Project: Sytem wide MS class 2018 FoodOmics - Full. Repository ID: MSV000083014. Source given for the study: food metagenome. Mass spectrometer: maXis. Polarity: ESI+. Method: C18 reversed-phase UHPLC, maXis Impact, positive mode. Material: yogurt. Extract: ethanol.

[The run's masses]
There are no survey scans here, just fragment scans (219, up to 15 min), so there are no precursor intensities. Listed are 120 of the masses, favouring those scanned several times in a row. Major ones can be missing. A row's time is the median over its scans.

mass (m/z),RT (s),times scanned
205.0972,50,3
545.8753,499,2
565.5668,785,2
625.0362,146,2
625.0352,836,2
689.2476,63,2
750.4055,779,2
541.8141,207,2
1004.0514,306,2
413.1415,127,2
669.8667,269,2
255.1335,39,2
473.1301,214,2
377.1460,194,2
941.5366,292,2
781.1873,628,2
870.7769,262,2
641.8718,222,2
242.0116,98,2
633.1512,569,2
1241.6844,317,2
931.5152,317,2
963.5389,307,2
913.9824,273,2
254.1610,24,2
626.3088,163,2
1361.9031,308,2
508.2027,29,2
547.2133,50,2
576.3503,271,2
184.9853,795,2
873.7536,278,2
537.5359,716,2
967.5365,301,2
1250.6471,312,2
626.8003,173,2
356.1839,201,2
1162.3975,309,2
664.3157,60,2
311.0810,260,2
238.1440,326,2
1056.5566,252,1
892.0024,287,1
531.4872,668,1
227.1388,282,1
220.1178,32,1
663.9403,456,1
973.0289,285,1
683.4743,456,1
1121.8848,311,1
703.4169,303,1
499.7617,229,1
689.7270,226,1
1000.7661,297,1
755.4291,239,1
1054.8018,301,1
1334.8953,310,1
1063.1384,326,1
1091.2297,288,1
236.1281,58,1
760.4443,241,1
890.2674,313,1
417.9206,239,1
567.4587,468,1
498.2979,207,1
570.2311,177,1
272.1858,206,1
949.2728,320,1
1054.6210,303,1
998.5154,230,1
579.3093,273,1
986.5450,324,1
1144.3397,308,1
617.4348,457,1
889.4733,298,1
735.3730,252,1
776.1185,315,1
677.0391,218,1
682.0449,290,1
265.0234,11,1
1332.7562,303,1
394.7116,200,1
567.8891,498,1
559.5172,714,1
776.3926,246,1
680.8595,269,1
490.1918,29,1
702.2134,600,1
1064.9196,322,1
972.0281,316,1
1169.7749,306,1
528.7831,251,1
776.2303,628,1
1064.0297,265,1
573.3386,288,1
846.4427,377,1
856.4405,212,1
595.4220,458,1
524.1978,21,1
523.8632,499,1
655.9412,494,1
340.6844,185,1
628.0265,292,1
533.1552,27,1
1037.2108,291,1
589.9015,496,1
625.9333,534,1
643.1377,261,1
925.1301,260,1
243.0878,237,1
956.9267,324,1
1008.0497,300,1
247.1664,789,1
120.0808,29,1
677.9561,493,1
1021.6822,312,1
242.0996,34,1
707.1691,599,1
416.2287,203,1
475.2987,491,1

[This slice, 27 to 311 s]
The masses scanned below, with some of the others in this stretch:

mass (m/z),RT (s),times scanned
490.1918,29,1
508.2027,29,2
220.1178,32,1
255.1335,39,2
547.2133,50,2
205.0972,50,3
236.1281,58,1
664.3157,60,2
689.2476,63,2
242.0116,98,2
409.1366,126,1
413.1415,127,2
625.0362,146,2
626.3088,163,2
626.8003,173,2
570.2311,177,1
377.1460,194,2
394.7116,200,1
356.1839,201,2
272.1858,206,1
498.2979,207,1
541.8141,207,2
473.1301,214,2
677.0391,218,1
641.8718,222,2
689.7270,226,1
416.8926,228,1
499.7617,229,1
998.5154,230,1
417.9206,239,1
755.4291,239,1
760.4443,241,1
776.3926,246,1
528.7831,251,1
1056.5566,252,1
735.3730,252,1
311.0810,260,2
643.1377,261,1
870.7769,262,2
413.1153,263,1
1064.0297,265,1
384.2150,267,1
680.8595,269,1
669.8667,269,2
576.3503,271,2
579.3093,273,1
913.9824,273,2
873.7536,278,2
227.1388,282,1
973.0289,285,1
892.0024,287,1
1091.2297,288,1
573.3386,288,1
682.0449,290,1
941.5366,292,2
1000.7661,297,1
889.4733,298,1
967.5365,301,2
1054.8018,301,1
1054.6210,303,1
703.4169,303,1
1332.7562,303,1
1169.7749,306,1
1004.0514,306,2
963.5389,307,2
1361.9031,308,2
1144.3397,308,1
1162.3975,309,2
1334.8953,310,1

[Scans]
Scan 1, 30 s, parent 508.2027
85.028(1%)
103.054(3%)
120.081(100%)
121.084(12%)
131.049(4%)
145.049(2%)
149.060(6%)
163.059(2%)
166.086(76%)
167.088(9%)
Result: Best ion formula, uncertain: C21H34NO13+. This ion alone may not settle the call. (p = 0.84).
Peak assignments:
  166.086: C9H12NO2+
  149.060: C9H9O2+
  131.049: C9H7O+
  120.081: C8H10N+

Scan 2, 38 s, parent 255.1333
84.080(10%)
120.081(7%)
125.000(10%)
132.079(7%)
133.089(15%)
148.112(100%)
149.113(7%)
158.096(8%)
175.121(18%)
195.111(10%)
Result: Ion C12H19N2O4+, likely [M+H]+ of C12H18N2O4; structure open. (p = 0.89).
Peak assignments:
  158.096: C11H12N+
  148.112: C10H14N+ (loss of C2H5NO4)
  133.089: C9H11N+•
  120.081: C8H10N+ (loss of C4H9NO4)
  84.080: C5H10N+ (loss of C7H9NO4)

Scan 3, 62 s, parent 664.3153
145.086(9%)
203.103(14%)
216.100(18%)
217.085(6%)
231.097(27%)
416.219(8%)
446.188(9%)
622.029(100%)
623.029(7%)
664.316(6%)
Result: Best ion formula, uncertain: C26H46N7O13+. This scan alone may not settle the call. Some main peaks are unassigned, so the spectrum may be mixed.

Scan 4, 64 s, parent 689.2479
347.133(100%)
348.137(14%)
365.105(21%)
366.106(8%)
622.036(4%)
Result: Ranked ion formulas (unconfirmed): C38H38N2NaO9+, score 0.18.

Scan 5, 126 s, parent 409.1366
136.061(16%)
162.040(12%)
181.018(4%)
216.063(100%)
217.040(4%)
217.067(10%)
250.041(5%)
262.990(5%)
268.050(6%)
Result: Ranked ion formulas (unconfirmed): C20H20F3N2O4+, score 0.47.

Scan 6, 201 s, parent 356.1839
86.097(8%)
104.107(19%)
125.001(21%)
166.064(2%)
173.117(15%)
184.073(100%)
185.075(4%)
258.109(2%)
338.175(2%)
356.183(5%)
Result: Likely the lipid LPC 6:0 (C14H30NO7P, [M+H]+). (p = 0.75).
Peak assignments:
  356.183: precursor
  184.073: C5H15NO4P+ (loss of C9H16O3)
  173.117: C9H17O3+ (loss of C5H14NO4P)
  125.001: C2H6O4P+
  104.107: C5H14NO+
  86.097: C5H12N+

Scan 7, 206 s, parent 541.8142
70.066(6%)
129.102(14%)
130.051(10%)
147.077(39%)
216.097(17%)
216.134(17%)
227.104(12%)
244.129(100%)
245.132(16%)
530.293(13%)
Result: Low-mass fragments fit 130.051 C5H8NO3+.

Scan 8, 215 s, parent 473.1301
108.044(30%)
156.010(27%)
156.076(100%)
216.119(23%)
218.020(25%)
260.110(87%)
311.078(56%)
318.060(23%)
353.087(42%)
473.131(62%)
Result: Neutral losses: C6H10O5 to 311.078. Low-mass fragments fit 156.076 C6H10N3O2+.

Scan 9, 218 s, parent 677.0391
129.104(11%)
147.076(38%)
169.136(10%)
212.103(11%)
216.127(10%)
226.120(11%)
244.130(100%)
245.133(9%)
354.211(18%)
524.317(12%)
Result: Low-mass fragments fit 147.076 C5H11N2O3+.

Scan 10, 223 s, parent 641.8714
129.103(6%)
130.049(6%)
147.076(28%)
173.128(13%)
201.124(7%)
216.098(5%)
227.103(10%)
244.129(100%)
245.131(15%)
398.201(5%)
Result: Low-mass fragments fit 147.076 C5H11N2O3+, 130.049 C5H8NO3+, 129.103 C6H13N2O+.

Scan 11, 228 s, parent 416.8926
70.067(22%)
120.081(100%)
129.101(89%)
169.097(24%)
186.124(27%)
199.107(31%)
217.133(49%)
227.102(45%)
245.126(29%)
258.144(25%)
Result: Low-mass fragments fit 120.081 C8H10N+.

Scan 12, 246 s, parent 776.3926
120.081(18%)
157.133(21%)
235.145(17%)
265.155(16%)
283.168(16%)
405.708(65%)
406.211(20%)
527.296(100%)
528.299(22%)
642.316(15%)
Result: Low-mass fragments fit 120.081 C8H10N+.

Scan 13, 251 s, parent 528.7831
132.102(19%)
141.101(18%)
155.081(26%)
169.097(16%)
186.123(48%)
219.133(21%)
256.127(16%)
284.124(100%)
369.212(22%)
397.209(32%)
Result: Low-mass fragments fit 132.102 C6H14NO2+.

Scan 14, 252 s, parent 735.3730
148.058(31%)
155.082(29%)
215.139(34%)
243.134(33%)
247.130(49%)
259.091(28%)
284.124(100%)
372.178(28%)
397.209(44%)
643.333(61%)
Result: Unknown.

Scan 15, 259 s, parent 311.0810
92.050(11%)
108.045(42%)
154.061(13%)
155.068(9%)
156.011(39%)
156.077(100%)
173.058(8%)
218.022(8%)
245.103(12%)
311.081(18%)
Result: [M+H]+ of C12H14N4O4S, probably Sulfadimethoxine, COc1cc(NS(=O)(=O)c2ccc(N)cc2)nc(OC)n1. (p = 0.79). Class: Benzene and substituted derivatives.
Candidates for C12H14N4O4S [M+H]+, with the chance of each:
  Sulfadimethoxine, COc1cc(NS(=O)(=O)c2ccc(N)cc2)nc(OC)n1 79%
  sulphamoprine, COc1cc(OC)nc(NS(=O)(=O)c2ccc(N)cc2)n1 9%
  Sulfadoxine, COc1ncnc(NS(=O)(=O)c2ccc(N)cc2)c1OC 5%
  other 7%
Peak assignments:
  311.081: precursor
  245.103: C12H13N4O2+ (loss of H2O2S)
  218.022: C6H8N3O4S+ from *S(=O)(=O)Nc1cc(OC)nc(OC)n1
  156.077: C6H10N3O2+ from *Nc1cc(OC)nc(OC)n1
  156.011: C6H6NO2S+ from *S(=O)(=O)c1ccc(N)cc1
  154.061: C6H8N3O2+ from *Nc1cc(OC)nc(OC)n1
  108.045: C6H6NO+
  92.050: C6H6N+ from *c1ccc(N)cc1

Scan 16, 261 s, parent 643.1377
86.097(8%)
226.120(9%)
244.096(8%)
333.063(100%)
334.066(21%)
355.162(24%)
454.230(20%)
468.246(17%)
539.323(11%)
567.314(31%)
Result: Appears at about the same time as scan 15, and the two masses fit one molecule, C12H14N4O4S, as [M+H]+ there and [2M+Na]+ here. That would make the ion C24H28N8NaO8S2+.
Peak assignments:
  86.097: C5H12N+

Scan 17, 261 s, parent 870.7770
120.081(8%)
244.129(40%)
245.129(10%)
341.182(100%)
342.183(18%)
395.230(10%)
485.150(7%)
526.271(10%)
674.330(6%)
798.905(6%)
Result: Low-mass fragments fit 120.081 C8H10N+.

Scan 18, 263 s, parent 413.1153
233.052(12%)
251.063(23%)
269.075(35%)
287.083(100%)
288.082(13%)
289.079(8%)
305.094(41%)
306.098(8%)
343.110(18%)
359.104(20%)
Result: Neutral losses: C6H10O5 to 251.063, C6H12O6 to 233.052.

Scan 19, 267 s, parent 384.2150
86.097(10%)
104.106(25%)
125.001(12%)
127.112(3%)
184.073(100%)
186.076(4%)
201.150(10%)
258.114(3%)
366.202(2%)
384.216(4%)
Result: Tentatively the lipid LPC 8:0 (C16H34NO7P, [M+H]+). (p = 0.61).
Peak assignments:
  384.216: precursor
  201.150: C11H21O3+ (loss of C5H14NO4P)
  184.073: C5H15NO4P+
  125.001: C2H6O4P+
  104.106: C5H14NO+
  86.097: C5H12N+

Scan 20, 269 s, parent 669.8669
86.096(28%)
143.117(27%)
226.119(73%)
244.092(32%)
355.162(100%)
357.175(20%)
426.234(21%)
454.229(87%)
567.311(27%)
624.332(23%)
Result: Low-mass fragments fit 86.096 C5H12N+.

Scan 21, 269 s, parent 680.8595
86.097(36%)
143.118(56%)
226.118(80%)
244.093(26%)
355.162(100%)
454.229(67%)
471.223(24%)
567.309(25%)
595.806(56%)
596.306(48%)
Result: Low-mass fragments fit 86.097 C5H12N+.

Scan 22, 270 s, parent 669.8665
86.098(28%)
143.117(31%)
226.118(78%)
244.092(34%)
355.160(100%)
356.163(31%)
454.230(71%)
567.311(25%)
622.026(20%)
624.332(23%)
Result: Unassigned.

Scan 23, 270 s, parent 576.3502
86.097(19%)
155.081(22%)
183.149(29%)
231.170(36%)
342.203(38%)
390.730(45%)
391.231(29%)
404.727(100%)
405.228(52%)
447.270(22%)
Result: Best ion formula, uncertain: C28H46N7O6+. The call may need more than this one scan. (p = 0.63).
Peak assignments:
  447.270: C22H35N6O4+ (loss of C6H11NO2)
  405.228: C23H33O6+ (loss of C5H13N7)
  391.231: C15H31N6O6+ (loss of C13H15N)
  231.170: C11H23N2O3+
  183.149: C10H19N2O+
  155.081: C7H11N2O2+
  86.097: C5H12N+

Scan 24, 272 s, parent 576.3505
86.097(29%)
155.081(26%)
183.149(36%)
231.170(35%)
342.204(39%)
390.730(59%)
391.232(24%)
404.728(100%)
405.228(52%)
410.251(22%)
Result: Best ion formula, uncertain: C28H46N7O6+. The call may need more than this one scan. (p = 0.54).
Peak assignments:
  410.251: C18H32N7O4+ (loss of C10H14O2)
  405.228: C23H33O6+ (loss of C5H13N7)
  231.170: C11H23N2O3+
  183.149: C10H19N2O+
  155.081: C7H11N2O2+
  86.097: C5H12N+

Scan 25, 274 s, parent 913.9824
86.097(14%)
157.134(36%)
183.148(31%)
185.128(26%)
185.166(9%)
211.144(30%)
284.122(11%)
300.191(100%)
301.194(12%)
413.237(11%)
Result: Low-mass fragments fit 157.134 C8H17N2O+, 86.097 C5H12N+.

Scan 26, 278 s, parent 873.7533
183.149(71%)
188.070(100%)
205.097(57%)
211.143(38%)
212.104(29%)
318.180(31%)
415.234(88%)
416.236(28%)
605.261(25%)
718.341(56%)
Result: No confident match or formula.

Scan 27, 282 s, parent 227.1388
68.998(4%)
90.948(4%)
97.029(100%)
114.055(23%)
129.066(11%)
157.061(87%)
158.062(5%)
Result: Tentatively pentobarbital, CCCC(C)C1(CC)C(=O)NC(=O)NC1=O (C11H18N2O3, [M+H]+). (p = 0.58). Class: Azolidines.
Candidates for C11H18N2O3 [M+H]+, with the chance of each:
  pentobarbital, CCCC(C)C1(CC)C(=O)NC(=O)NC1=O 58%
  5-ethyl-5-pentan-3-yl-1,3-diazinane-2,4,6-trione, CCC(CC)C1(CC)C(=O)NC(=O)NC1=O 6%
  Amobarbital, CCC1(CCC(C)C)C(=O)N=C(O)NC1=O 6%
  5-ethyl-1-pentan-2-yl-1,3-diazinane-2,4,6-trione, CCCC(C)N1C(=O)NC(=O)C(CC)C1=O 5%
  other 25%
Peak assignments:
  157.061: C6H9N2O3+ (loss of C5H10)
  129.066: C5H9N2O2+ (loss of C6H10O)
  114.055: C5H8NO2+ (loss of C6H11NO)
  97.029: C5H5O2+ (loss of C6H14N2O)
  68.998: C3HO2+ (loss of C8H18N2O)

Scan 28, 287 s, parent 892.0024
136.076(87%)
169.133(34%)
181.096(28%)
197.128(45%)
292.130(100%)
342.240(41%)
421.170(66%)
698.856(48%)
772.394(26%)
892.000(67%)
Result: Low-mass fragments fit 136.076 C8H10NO+.

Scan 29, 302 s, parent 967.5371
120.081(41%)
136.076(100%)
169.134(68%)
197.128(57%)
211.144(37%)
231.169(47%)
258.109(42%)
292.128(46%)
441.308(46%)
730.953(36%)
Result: Low-mass fragments fit 120.081 C8H10N+.

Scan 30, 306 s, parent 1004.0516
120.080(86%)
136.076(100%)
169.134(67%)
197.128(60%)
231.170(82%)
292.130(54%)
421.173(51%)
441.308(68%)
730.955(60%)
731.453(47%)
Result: Low-mass fragments fit 136.076 C8H10NO+, 120.080 C8H10N+.

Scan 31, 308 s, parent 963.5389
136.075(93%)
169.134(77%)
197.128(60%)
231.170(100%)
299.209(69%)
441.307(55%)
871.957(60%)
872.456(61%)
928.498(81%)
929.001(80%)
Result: Neutral losses: H2O + NH3 to 928.498.

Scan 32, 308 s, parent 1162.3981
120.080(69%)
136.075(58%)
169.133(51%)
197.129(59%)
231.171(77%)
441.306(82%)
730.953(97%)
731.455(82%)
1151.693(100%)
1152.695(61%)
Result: Low-mass fragments fit 120.080 C8H10N+.

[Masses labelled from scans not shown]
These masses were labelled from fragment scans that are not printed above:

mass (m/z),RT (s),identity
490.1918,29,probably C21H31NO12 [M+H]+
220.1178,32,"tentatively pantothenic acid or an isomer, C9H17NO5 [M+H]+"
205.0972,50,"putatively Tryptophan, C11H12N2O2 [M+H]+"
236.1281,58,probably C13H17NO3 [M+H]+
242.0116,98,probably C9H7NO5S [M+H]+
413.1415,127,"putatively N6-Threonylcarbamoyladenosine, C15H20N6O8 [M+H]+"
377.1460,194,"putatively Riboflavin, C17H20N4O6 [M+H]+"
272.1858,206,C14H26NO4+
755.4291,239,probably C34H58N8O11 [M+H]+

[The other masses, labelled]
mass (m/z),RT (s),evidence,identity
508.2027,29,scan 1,tentatively C21H34NO13+
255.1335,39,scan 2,probably C12H18N2O4 [M+H]+
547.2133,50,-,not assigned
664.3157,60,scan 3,tentatively C26H46N7O13+ (the spectrum may be mixed)
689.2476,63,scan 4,not assigned
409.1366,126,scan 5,not assigned
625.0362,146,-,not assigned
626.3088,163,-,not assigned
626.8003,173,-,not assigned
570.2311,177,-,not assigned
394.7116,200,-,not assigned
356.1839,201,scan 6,"likely LPC 6:0, C14H30NO7P [M+H]+"
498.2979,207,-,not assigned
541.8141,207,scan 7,not assigned
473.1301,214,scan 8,not assigned
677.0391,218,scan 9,not assigned
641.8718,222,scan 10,not assigned
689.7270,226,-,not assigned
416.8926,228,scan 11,not assigned
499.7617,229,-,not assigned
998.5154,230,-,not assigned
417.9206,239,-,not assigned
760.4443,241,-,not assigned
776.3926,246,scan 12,not assigned
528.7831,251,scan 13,not assigned
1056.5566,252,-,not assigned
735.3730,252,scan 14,not assigned
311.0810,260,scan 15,"likely Sulfadimethoxine, C12H14N4O4S [M+H]+, often an added standard"
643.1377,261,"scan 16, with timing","probably [2M+Na]+ of the molecule that gives 311.0810 (likely Sulfadimethoxine), often an added standard"
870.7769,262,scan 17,not assigned
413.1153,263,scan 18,not assigned
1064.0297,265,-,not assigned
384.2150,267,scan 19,"tentatively LPC 8:0, C16H34NO7P [M+H]+"
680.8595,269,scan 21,not assigned
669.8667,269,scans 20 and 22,not assigned
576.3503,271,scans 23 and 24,tentatively C28H46N7O6+
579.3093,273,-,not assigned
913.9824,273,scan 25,not assigned
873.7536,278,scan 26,not assigned
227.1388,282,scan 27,"tentatively pentobarbital, C11H18N2O3 [M+H]+"
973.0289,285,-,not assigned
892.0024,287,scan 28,not assigned
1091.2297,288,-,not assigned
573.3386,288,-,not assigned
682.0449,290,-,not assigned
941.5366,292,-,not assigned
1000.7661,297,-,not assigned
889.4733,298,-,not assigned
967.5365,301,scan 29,not assigned
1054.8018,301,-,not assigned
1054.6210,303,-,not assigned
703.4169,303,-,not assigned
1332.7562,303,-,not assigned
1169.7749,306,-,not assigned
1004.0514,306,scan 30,not assigned
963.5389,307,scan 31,not assigned
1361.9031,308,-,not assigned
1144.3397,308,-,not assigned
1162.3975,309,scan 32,not assigned
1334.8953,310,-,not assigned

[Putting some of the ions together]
- At 260 s, 2 masses probably come from one molecule, likely Sulfadimethoxine (C12H14N4O4S), often an added standard: 311.0810 [M+H]+ and 643.1377 [2M+Na]+.